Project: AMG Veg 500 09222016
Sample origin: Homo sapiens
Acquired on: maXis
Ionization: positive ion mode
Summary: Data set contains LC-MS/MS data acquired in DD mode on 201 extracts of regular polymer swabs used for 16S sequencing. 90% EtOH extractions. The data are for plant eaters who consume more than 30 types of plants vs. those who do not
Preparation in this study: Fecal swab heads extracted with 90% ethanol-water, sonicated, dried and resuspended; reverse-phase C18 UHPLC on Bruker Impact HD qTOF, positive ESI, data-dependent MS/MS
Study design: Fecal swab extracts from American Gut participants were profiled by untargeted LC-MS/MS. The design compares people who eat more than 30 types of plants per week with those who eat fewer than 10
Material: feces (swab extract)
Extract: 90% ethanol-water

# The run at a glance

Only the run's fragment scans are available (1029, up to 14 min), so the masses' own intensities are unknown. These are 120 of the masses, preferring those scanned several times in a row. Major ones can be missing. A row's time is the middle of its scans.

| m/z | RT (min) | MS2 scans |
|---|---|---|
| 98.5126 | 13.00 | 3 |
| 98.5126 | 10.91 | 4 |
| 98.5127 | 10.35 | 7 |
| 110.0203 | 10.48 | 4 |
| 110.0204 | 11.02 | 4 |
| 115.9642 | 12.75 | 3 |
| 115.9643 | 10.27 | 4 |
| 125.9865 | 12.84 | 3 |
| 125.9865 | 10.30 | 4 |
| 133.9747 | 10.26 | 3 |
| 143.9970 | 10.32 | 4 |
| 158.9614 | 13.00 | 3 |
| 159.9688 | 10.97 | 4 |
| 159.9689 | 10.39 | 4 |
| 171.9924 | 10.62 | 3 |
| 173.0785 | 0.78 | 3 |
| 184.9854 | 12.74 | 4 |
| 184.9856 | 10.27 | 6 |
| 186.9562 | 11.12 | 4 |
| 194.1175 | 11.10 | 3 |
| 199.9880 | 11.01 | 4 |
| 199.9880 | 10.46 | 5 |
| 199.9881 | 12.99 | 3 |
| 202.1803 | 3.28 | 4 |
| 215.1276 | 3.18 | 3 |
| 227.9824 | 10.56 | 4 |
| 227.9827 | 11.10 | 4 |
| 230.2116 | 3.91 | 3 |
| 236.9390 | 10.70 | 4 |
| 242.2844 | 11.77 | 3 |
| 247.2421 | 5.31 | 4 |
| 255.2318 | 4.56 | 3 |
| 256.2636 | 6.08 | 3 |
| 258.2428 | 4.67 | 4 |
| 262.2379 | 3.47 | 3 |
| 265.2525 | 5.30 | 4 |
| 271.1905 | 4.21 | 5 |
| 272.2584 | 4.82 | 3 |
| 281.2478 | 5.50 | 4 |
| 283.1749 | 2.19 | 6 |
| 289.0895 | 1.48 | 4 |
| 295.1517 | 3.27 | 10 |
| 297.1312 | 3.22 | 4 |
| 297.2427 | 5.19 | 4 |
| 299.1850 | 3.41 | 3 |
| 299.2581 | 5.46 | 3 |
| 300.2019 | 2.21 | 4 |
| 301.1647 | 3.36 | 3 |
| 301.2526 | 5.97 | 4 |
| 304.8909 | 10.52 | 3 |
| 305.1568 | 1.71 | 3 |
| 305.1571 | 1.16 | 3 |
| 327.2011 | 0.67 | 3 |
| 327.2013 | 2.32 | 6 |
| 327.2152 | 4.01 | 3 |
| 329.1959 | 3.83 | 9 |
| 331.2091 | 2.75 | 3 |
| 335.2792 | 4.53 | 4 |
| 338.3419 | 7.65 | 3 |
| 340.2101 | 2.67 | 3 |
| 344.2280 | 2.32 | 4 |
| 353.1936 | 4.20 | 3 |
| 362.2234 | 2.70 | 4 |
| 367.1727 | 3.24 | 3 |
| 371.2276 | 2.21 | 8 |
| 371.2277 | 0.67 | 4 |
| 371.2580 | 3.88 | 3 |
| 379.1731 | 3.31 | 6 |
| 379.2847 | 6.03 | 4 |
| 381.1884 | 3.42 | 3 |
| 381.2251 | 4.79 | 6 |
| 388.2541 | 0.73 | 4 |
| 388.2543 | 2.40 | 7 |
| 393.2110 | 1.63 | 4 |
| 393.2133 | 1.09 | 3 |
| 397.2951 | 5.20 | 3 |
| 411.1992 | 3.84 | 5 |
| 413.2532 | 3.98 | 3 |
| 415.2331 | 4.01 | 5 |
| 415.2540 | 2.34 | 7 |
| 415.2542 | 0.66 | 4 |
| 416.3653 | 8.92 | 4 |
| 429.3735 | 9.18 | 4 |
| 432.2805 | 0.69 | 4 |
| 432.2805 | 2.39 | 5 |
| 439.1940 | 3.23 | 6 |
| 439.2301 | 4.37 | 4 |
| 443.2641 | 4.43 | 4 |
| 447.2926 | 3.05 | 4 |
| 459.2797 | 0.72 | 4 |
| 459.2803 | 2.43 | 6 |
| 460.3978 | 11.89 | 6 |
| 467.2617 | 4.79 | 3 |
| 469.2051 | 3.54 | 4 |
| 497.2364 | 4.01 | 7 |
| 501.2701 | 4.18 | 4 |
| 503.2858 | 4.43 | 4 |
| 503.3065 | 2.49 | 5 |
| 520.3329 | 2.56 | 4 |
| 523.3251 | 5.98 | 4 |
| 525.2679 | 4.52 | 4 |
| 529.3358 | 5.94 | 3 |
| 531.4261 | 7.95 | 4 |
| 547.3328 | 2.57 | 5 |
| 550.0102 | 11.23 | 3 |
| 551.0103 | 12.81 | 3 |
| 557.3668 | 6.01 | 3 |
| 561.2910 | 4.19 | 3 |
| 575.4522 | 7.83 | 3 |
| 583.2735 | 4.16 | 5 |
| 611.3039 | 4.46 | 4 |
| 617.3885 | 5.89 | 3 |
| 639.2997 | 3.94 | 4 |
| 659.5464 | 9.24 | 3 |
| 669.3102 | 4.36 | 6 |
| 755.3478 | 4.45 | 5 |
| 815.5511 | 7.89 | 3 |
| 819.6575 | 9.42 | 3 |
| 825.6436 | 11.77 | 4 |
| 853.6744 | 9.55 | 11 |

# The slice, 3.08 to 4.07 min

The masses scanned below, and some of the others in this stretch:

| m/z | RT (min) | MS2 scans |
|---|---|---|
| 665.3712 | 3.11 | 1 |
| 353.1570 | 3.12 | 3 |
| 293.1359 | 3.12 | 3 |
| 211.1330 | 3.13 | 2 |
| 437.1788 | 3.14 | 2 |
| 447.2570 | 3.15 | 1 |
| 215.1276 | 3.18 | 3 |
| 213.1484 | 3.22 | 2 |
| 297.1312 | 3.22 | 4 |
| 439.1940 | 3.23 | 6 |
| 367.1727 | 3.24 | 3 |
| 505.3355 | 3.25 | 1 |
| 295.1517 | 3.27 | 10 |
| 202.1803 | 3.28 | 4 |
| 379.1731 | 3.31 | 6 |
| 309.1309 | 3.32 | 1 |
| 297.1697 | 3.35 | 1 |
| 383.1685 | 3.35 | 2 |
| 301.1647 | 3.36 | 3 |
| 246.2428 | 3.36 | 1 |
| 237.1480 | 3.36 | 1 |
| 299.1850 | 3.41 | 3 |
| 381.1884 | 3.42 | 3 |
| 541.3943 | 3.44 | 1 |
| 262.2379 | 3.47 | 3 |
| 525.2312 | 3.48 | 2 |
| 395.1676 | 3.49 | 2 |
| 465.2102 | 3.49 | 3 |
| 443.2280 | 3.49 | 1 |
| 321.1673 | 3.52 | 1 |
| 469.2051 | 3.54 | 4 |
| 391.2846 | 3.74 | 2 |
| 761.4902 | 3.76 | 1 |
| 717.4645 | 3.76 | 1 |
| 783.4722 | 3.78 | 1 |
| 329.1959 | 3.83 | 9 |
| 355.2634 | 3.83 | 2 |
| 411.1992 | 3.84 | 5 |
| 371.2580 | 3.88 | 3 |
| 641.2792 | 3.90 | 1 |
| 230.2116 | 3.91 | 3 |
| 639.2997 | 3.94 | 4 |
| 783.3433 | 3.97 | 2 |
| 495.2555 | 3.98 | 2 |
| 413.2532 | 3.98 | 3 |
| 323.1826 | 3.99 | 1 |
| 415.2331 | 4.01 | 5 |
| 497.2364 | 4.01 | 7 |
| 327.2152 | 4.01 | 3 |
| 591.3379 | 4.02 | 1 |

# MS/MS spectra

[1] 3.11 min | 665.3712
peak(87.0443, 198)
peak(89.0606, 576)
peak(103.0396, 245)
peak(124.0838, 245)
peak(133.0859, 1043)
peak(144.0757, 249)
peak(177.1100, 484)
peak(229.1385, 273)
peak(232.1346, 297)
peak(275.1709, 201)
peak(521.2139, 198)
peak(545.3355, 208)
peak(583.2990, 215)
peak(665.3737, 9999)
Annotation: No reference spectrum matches. Formula: undetermined. Fragments with one fitting formula: 133.0859 C6H13O3+, 103.0396 C4H7O3+, 89.0606 C4H9O2+, 87.0443 C4H7O2+. Possible markers: 133.0859 (polyethylene glycol unit), 89.0606 (polyethylene glycol unit).

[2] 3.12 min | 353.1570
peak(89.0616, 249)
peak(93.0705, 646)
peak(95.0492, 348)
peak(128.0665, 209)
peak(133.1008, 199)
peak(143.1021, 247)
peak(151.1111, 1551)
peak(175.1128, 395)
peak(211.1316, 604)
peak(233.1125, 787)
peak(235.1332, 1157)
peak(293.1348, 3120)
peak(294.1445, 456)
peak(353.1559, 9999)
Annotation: Tentative composition C16H26NaO7+. A better scan would help confirm this. (p = 0.88).
Assigned peaks: 353.1559 = C16H26NaO7+ precursor; 235.1332 = C14H19O3+; 211.1316 = C10H20NaO3+; 175.1128 = C12H15O+; 151.1111 = C10H15O+; 133.1008 = C10H13+; 95.0492 = C6H7O+; 93.0705 = C7H9+

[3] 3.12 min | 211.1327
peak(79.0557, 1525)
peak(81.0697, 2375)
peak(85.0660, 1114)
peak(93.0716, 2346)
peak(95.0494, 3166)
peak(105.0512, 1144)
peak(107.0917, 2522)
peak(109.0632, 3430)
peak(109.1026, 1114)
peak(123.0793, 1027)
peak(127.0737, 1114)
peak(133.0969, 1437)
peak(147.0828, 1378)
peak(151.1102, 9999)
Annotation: Composition C12H19O3+; not identified further. A better scan would help confirm this. Some main peaks are unassigned, so the spectrum may be mixed.

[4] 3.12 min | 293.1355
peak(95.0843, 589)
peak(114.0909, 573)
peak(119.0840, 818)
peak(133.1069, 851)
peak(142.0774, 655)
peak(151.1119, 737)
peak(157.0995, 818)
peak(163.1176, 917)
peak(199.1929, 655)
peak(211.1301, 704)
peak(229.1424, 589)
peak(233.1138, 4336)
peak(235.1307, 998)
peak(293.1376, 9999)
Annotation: Tentative composition C14H22NaO5+.

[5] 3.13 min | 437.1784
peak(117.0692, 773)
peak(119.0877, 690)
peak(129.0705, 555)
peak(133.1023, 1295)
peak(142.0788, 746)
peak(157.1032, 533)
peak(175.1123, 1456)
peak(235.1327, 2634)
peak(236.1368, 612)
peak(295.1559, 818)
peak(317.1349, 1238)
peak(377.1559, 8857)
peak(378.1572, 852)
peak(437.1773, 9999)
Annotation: Likely formula C20H30O9 ([M+Na]+, ion C20H30NaO9+). (p = 0.97). Likely class: Carboxylic acids and derivatives.
Assigned peaks: 437.1773 = C20H30NaO9+ precursor; 377.1559 = C18H26NaO7+ loss of C2H4O2; 317.1349 = C16H22NaO5+; 235.1327 = C14H19O3+; 175.1123 = C12H15O+; 133.1023 = C10H13+; 129.0705 = C10H9+; 117.0692 = C9H9+
Possible structures for C20H30O9 [M+Na]+ (probability): C=C(CCOC(C)=O)CC1CC(OC(C)=O)C(OC(C)=O)C(CCOC(C)=O)O1, p=0.11; CC(=O)OC(C)CC(CC(CC1CC2CC(CC(=O)O2)O1)OC(C)=O)OC(C)=O (in silico), p=0.09; CC(=O)OC(C)CC(CC(CC1CC(OC(C)=O)C=CO1)OC(C)=O)OC(C)=O (in silico), p=0.05; C=CC(CC(COC(C)=O)OC(C)=O)OC(C=C)CC(COC(C)=O)OC(C)=O, p=0.04; other, p=0.71

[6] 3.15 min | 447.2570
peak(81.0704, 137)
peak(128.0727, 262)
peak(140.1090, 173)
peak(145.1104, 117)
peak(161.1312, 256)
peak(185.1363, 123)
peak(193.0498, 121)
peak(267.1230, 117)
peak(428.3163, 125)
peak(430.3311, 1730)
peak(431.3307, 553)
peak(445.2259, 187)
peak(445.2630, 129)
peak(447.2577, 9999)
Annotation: Tentative composition C20H40NaO9+. Another ion of the same compound would help confirm this.

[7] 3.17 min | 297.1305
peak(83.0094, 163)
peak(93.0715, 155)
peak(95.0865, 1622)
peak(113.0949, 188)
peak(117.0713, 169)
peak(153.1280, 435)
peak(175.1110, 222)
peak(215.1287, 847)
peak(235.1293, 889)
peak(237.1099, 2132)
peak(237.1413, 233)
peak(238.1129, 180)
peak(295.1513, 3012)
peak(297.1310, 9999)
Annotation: Likely formula C13H22O6 ([M+Na]+, ion C13H22NaO6+). A better scan would help confirm this. (p = 0.91).
Assigned peaks: 297.1310 = C13H22NaO6+ precursor; 237.1099 = C11H18NaO4+ loss of C2H4O2; 215.1287 = C11H19O4+ loss of C2H3NaO2; 175.1110 = C12H15O+; 153.1280 = C10H17O+; 95.0865 = C7H11+
Possible structures for C13H22O6 [M+Na]+ (probability): 2,2-bis(acetyloxymethyl)pentyl acetate, CCCC(COC(C)=O)(COC(C)=O)COC(C)=O, p=0.17; (3,5-diacetyloxy-2,4-dimethylpentyl) acetate, CC(=O)OCC(C)C(OC(C)=O)C(C)COC(C)=O, p=0.08; other, p=0.75

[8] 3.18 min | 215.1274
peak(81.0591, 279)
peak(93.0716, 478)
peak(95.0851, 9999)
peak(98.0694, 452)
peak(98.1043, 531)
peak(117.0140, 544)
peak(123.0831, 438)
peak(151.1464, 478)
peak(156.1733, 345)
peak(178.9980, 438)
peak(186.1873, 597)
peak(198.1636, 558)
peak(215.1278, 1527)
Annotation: Likely formula C11H18O4 ([M+H]+, ion C11H19O4+). A better scan would help confirm this. (p = 0.82).
Assigned peaks: 215.1278 = C11H19O4+ precursor; 95.0851 = C7H11+
Possible structures for C11H18O4 [M+H]+ (probability): [2-(acetyloxymethyl)cyclopentyl]methyl acetate, CC(=O)OCC1CCCC1COC(C)=O, p=0.09; [1-(acetyloxymethyl)cyclopentyl]methyl acetate, CC(=O)OCC1(COC(C)=O)CCCC1, p=0.05; [(1R,2R)-2-acetyloxycycloheptyl] acetate, CC(=O)OC1CCCCCC1OC(C)=O, p=0.03; other, p=0.83

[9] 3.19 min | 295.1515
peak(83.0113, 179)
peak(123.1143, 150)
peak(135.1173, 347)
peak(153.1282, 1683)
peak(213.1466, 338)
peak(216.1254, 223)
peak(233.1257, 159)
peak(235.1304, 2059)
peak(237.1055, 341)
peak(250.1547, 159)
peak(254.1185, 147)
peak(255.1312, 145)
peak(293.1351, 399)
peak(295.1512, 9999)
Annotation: Tentative composition C14H24NaO5+. (p = 0.85).
Assigned peaks: 295.1512 = C14H24NaO5+ precursor; 235.1304 = C12H20NaO3+ loss of C2H4O2; 213.1466 = C10H22NaO3+ loss of C4H2O2; 153.1282 = C10H17O+; 135.1173 = C10H15+; 83.0113 = C2H4NaO2+
Possible structures for C14H24O5 [M+Na]+ (probability): CC(=O)OC1CC(C(C)(C)O)C(OC(C)=O)CC1C, p=0.20; CCCC1(CC)OC(OC(C)=O)C(OC(C)=O)C1C, p=0.04; other, p=0.76

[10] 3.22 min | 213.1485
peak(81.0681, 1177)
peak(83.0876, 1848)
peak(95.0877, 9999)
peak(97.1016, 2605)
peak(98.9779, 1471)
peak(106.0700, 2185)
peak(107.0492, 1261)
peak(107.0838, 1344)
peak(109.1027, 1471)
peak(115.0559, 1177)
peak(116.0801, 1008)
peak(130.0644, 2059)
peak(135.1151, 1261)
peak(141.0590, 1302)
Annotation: Tentative composition C12H21O3+. Some main peaks are unassigned, so the spectrum may be mixed.

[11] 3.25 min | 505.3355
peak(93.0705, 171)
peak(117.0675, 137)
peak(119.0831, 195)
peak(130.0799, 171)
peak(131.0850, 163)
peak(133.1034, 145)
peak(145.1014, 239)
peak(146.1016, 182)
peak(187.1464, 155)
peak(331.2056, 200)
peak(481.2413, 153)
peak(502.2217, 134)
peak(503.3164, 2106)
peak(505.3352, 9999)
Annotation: Tentative composition C24H50NaO9+. Another ion of the same compound would help confirm this.

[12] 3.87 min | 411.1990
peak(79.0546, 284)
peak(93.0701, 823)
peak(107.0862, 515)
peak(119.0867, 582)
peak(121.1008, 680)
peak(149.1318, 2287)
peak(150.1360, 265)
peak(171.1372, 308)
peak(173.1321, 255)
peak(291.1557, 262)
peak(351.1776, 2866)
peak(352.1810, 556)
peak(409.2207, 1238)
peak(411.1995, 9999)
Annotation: Likely formula C19H32O8 ([M+Na]+, ion C19H32NaO8+). (p = 0.95). Likely class: Carboxylic acids and derivatives.
Assigned peaks: 411.1995 = C19H32NaO8+ precursor; 351.1776 = C17H28NaO6+ loss of C2H4O2; 173.1321 = C13H17+; 149.1318 = C11H17+; 121.1008 = C9H13+; 107.0862 = C8H11+; 93.0701 = C7H9+; 79.0546 = C6H7+

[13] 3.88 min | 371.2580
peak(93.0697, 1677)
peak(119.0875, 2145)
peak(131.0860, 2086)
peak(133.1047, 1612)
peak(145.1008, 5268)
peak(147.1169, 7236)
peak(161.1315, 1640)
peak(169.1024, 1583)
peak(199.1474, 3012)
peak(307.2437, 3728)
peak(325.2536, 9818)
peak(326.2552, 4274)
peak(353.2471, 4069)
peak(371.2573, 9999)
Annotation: Composition C24H35O3+; not identified further. (p = 1.00). Likely class: Steroids and steroid derivatives.
Assigned peaks: 371.2573 = C24H35O3+ precursor; 353.2471 = C24H33O2+ loss of H2O; 325.2536 = C23H33O+ loss of CH2O2; 307.2437 = C23H31+ loss of CH2O2 + H2O; 169.1024 = C13H13+; 147.1169 = C11H15+; 145.1008 = C11H13+; 131.0860 = C10H11+; 93.0697 = C7H9+

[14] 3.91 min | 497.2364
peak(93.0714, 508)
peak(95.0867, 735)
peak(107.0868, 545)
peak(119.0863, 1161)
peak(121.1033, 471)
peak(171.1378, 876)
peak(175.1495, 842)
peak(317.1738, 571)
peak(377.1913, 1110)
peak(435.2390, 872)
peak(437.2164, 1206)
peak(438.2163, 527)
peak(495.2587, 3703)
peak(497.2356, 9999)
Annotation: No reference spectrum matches. Formula: undetermined. Precursor loses C2H4O2 to 437.2164, C6H12O6 to 317.1738. Fragments with one fitting formula: 119.0863 C9H11+.

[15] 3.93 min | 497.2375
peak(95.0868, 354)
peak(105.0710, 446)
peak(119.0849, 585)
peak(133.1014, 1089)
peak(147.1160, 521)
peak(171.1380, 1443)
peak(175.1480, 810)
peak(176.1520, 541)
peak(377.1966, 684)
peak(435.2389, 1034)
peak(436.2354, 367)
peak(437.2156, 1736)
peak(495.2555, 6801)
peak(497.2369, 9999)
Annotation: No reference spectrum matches. Formula: undetermined. Precursor loses C2H4O2 to 437.2156. Fragments with one fitting formula: 133.1014 C10H13+.

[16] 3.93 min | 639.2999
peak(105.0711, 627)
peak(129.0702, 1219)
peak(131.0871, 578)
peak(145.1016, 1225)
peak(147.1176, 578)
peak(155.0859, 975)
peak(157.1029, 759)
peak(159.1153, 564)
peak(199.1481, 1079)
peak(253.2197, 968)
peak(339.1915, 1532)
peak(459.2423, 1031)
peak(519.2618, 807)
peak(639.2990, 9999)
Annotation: Tentative composition C30H48NaO13+. A better scan would help confirm this. (p = 0.76).
Assigned peaks: 639.2990 = C30H48NaO13+ precursor; 519.2618 = C28H39O9+; 459.2423 = C19H39O12+; 199.1481 = C15H19+; 155.0859 = C12H11+; 147.1176 = C11H15+; 145.1016 = C11H13+; 129.0702 = C10H9+

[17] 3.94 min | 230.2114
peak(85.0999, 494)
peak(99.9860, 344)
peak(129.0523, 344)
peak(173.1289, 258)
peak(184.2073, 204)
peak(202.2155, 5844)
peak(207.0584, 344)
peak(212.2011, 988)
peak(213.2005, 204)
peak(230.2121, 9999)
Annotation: Composition C13H28NO2+; not identified further. A better scan would help confirm this.

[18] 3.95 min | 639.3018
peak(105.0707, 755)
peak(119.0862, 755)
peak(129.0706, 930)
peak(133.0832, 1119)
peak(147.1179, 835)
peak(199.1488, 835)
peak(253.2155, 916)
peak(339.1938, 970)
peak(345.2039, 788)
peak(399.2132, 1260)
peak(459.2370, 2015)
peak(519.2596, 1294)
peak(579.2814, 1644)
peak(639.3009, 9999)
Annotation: Tentative composition C30H48NaO13+. A better scan would help confirm this. (p = 0.54).
Assigned peaks: 639.3009 = C30H48NaO13+ precursor; 579.2814 = C30H43O11+; 459.2370 = C24H36NaO7+; 399.2132 = C22H32NaO5+; 345.2039 = C19H30NaO4+; 339.1938 = C20H28NaO3+; 253.2155 = C16H29O2+; 199.1488 = C15H19+; 147.1179 = C11H15+; 129.0706 = C10H9+; 119.0862 = C9H11+; 105.0707 = C8H9+

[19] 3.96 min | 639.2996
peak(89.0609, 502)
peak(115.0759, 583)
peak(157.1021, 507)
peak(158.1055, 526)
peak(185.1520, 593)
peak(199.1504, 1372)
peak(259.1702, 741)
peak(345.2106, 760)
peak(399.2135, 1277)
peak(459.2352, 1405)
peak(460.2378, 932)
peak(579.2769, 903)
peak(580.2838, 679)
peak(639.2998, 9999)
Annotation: Tentative composition C30H48NaO13+. A better scan would help confirm this. (p = 0.81).
Assigned peaks: 639.2998 = C30H48NaO13+ precursor; 580.2838 = C28H45NaO11+•; 579.2769 = C28H44NaO11+ loss of C2H4O2; 459.2352 = C24H36NaO7+; 399.2135 = C22H32NaO5+; 259.1702 = C17H23O2+; 157.1021 = C12H13+; 115.0759 = C6H11O2+

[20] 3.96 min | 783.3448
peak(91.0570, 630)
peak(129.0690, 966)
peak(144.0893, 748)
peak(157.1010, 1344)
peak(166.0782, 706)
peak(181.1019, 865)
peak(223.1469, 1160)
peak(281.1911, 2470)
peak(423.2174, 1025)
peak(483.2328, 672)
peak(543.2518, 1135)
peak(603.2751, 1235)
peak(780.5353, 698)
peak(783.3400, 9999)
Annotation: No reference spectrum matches. Formula: undetermined. Fragments with one fitting formula: 157.1010 C12H13+.

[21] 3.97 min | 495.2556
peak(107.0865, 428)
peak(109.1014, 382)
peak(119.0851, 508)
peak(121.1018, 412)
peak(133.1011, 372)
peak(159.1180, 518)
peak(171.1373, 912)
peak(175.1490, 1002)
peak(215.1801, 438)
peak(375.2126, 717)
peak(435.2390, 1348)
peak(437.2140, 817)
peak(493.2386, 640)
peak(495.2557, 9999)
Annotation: Likely formula C24H40O9 ([M+Na]+, ion C24H40NaO9+). A better scan would help confirm this. (p = 0.83).
Assigned peaks: 495.2557 = C24H40NaO9+ precursor; 437.2140 = C21H34NaO8+ loss of C3H6O; 435.2390 = C24H35O7+; 215.1801 = C16H23+; 175.1490 = C13H19+; 171.1373 = C10H19O2+; 159.1180 = C12H15+; 133.1011 = C10H13+; 121.1018 = C9H13+; 119.0851 = C9H11+; 109.1014 = C8H13+; 107.0865 = C8H11+

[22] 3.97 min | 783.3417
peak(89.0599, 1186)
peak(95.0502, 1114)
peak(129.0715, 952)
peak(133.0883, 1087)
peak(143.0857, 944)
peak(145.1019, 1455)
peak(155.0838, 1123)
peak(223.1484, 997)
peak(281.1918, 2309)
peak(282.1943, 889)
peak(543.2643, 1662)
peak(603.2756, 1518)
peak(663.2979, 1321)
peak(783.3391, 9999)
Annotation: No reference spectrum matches. Formula: undetermined. Fragments with one fitting formula: 145.1019 C11H13+, 143.0857 C11H11+, 89.0599 C4H9O2+. Possible markers: 89.0599 (polyethylene glycol unit).

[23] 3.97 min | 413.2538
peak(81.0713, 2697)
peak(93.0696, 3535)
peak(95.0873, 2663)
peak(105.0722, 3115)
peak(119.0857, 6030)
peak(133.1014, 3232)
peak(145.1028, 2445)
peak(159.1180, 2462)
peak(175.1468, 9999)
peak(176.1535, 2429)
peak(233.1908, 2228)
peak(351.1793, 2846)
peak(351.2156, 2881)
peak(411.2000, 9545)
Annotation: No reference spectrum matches. Formula: undetermined. Precursor loses C6H12O6 to 233.1908. Fragments with one fitting formula: 133.1014 C10H13+, 119.0857 C9H11+, 93.0696 C7H9+.

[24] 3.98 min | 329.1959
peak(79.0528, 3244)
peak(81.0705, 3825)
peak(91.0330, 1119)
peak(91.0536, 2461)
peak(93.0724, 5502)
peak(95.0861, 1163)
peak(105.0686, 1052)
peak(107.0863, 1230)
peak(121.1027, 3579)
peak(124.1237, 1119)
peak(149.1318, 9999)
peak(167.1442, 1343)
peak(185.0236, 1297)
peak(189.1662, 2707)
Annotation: Tentative composition C17H29O6+. (p = 0.50).
Assigned peaks: 167.1442 = C11H19O+; 149.1318 = C11H17+; 107.0863 = C8H11+; 95.0861 = C7H11+; 91.0536 = C7H7+; 81.0705 = C6H9+
Possible structures for C17H28O6 [M+H]+ (probability): 2-(1-adamantylmethoxy)-6-(hydroxymethyl)oxane-3,4,5-triol, OCC1OC(OCC23CC4CC(CC(C4)C2)C3)C(O)C(O)C1O, p=0.14; C=C(C)C1CC=C(CCOC2OC(CO)C(O)C(O)C2O)CC1, p=0.04; other, p=0.82

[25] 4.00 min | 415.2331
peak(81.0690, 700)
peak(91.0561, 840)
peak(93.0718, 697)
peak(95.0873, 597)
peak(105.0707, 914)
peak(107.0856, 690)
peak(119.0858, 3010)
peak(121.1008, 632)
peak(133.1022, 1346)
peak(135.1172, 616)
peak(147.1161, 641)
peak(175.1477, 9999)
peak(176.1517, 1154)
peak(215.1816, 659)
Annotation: Likely formula C21H34O8 ([M+H]+, ion C21H35O8+). (p = 0.88).
Assigned peaks: 175.1477 = C13H19+; 147.1161 = C11H15+; 135.1172 = C10H15+; 133.1022 = C10H13+; 121.1008 = C9H13+; 119.0858 = C9H11+; 107.0856 = C8H11+; 105.0707 = C8H9+; 81.0690 = C6H9+
Possible structures for C21H34O8 [M+H]+ (probability): CC(=O)OC(C)C=CC1=C(C)CC(OC2OC(CO)C(O)C(O)C2O)CC1(C)C (in silico), p=0.11; other, p=0.89

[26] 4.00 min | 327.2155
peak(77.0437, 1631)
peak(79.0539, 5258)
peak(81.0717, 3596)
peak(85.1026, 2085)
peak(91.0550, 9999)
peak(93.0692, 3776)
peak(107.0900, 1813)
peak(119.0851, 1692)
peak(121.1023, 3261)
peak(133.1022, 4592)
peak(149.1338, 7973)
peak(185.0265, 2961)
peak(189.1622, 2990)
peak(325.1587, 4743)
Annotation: Tentative composition C18H31O5+. A better scan would help confirm this.

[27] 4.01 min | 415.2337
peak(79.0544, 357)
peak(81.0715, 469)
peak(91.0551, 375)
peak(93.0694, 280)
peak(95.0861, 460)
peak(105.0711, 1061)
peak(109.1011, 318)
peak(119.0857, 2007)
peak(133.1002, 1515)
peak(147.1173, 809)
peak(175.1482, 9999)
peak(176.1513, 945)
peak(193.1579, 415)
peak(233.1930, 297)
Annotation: Likely formula C21H34O8 ([M+H]+, ion C21H35O8+). (p = 0.90).
Assigned peaks: 175.1482 = C13H19+; 147.1173 = C11H15+; 119.0857 = C9H11+; 95.0861 = C7H11+
Possible structures for C21H34O8 [M+H]+ (probability): CC(=O)OC(C)C=CC1=C(C)CC(OC2OC(CO)C(O)C(O)C2O)CC1(C)C (in silico), p=0.11; other, p=0.89

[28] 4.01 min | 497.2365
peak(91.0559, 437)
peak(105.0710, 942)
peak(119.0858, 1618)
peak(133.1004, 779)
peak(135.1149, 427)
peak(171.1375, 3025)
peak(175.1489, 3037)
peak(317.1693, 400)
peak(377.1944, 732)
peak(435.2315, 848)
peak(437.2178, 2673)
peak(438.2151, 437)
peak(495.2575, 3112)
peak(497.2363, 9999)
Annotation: Tentative composition C23H38NaO10+. (p = 0.68).
Assigned peaks: 497.2363 = C23H38NaO10+ precursor; 437.2178 = C23H33O8+; 377.1944 = C19H30NaO6+; 175.1489 = C13H19+; 171.1375 = C10H19O2+; 133.1004 = C10H13+; 119.0858 = C9H11+; 105.0710 = C8H9+

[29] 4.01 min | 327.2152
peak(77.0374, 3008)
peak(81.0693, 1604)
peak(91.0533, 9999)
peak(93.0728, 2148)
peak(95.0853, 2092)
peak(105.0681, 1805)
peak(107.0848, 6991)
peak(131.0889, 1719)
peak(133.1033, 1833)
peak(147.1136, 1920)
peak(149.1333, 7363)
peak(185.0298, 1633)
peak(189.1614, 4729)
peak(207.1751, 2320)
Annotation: Tentative composition C18H31O5+. A better scan would help confirm this.

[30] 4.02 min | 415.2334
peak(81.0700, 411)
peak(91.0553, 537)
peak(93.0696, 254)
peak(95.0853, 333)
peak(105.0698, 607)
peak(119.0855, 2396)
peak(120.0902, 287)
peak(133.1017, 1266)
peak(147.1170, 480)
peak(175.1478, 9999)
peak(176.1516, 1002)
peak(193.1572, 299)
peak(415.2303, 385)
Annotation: Likely formula C21H34O8 ([M+H]+, ion C21H35O8+). (p = 0.90).
Assigned peaks: 415.2303 = C21H35O8+ precursor; 175.1478 = C13H19+; 147.1170 = C11H15+; 133.1017 = C10H13+; 119.0855 = C9H11+; 105.0698 = C8H9+; 91.0553 = C7H7+; 81.0700 = C6H9+
Possible structures for C21H34O8 [M+H]+ (probability): CC(=O)OC(C)C=CC1=C(C)CC(OC2OC(CO)C(O)C(O)C2O)CC1(C)C (in silico), p=0.11; other, p=0.89

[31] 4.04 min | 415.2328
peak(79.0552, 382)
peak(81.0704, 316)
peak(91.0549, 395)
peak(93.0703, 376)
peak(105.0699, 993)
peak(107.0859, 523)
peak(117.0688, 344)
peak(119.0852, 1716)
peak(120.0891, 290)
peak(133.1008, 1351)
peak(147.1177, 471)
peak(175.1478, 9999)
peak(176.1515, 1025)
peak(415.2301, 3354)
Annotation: Likely formula C21H34O8 ([M+H]+, ion C21H35O8+). (p = 0.90).
Assigned peaks: 415.2301 = C21H35O8+ precursor; 175.1478 = C13H19+; 147.1177 = C11H15+; 133.1008 = C10H13+; 119.0852 = C9H11+; 107.0859 = C8H11+; 105.0699 = C8H9+
Possible structures for C21H34O8 [M+H]+ (probability): CC(=O)OC(C)C=CC1=C(C)CC(OC2OC(CO)C(O)C(O)C2O)CC1(C)C (in silico), p=0.11; other, p=0.89

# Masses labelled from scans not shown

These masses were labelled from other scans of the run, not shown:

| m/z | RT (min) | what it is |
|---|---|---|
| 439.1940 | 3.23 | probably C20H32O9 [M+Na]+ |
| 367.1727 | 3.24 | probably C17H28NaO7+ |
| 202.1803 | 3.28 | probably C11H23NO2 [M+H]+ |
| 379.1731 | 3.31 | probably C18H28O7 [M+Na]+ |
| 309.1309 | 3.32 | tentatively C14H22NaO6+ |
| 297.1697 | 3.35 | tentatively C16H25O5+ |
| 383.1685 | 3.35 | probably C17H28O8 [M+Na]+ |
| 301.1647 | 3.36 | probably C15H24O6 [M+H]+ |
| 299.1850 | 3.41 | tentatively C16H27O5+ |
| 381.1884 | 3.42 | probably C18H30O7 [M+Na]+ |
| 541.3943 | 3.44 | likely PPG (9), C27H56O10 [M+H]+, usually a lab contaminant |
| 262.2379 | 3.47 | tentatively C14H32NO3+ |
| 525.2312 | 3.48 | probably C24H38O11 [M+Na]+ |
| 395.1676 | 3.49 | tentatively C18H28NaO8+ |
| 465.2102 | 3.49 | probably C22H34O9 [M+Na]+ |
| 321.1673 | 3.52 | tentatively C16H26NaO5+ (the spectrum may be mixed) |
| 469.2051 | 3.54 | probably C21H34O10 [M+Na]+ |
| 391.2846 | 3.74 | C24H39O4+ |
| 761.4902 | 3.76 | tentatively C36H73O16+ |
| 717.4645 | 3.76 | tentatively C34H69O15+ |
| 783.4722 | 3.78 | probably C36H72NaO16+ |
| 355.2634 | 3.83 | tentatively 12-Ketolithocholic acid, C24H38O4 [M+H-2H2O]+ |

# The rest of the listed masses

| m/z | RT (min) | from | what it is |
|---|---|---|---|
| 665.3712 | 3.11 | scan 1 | not assigned |
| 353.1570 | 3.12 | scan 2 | tentatively C16H26NaO7+ |
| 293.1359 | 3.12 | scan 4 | tentatively C14H22NaO5+ |
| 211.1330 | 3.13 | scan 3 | probably C12H19O3+ (the spectrum may be mixed) |
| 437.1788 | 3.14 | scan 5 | probably C20H30O9 [M+Na]+ |
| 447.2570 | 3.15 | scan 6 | tentatively C20H40NaO9+ |
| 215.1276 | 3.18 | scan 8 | probably C11H18O4 [M+H]+ |
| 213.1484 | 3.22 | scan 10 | tentatively C12H21O3+ (the spectrum may be mixed) |
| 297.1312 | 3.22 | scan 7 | probably C13H22O6 [M+Na]+ |
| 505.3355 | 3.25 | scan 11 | tentatively C24H50NaO9+ |
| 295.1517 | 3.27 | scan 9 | tentatively C14H24NaO5+ |
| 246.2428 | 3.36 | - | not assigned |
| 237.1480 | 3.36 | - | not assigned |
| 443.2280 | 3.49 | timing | probably [M+H]+ of the molecule that gives 465.2102 (C22H34O9) |
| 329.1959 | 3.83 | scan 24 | tentatively C17H29O6+ |
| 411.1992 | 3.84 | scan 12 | probably C19H32O8 [M+Na]+ |
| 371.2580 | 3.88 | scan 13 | C24H35O3+ |
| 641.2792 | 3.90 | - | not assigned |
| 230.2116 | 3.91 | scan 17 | probably C13H28NO2+ |
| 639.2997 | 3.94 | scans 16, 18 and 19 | tentatively C30H48NaO13+ |
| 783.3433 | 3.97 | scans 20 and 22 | not assigned |
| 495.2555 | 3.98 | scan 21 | probably C24H40O9 [M+Na]+ |
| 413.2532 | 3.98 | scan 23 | not assigned |
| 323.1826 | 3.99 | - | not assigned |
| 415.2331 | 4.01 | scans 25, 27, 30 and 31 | probably C21H34O8 [M+H]+ |
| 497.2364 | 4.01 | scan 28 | tentatively C23H38NaO10+ |
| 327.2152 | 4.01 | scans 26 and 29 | tentatively C18H31O5+ |
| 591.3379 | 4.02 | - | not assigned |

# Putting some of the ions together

- At 3.49 min, 2 masses probably come from one molecule, C22H34O9: 465.2102 [M+Na]+ and 443.2280 [M+H]+.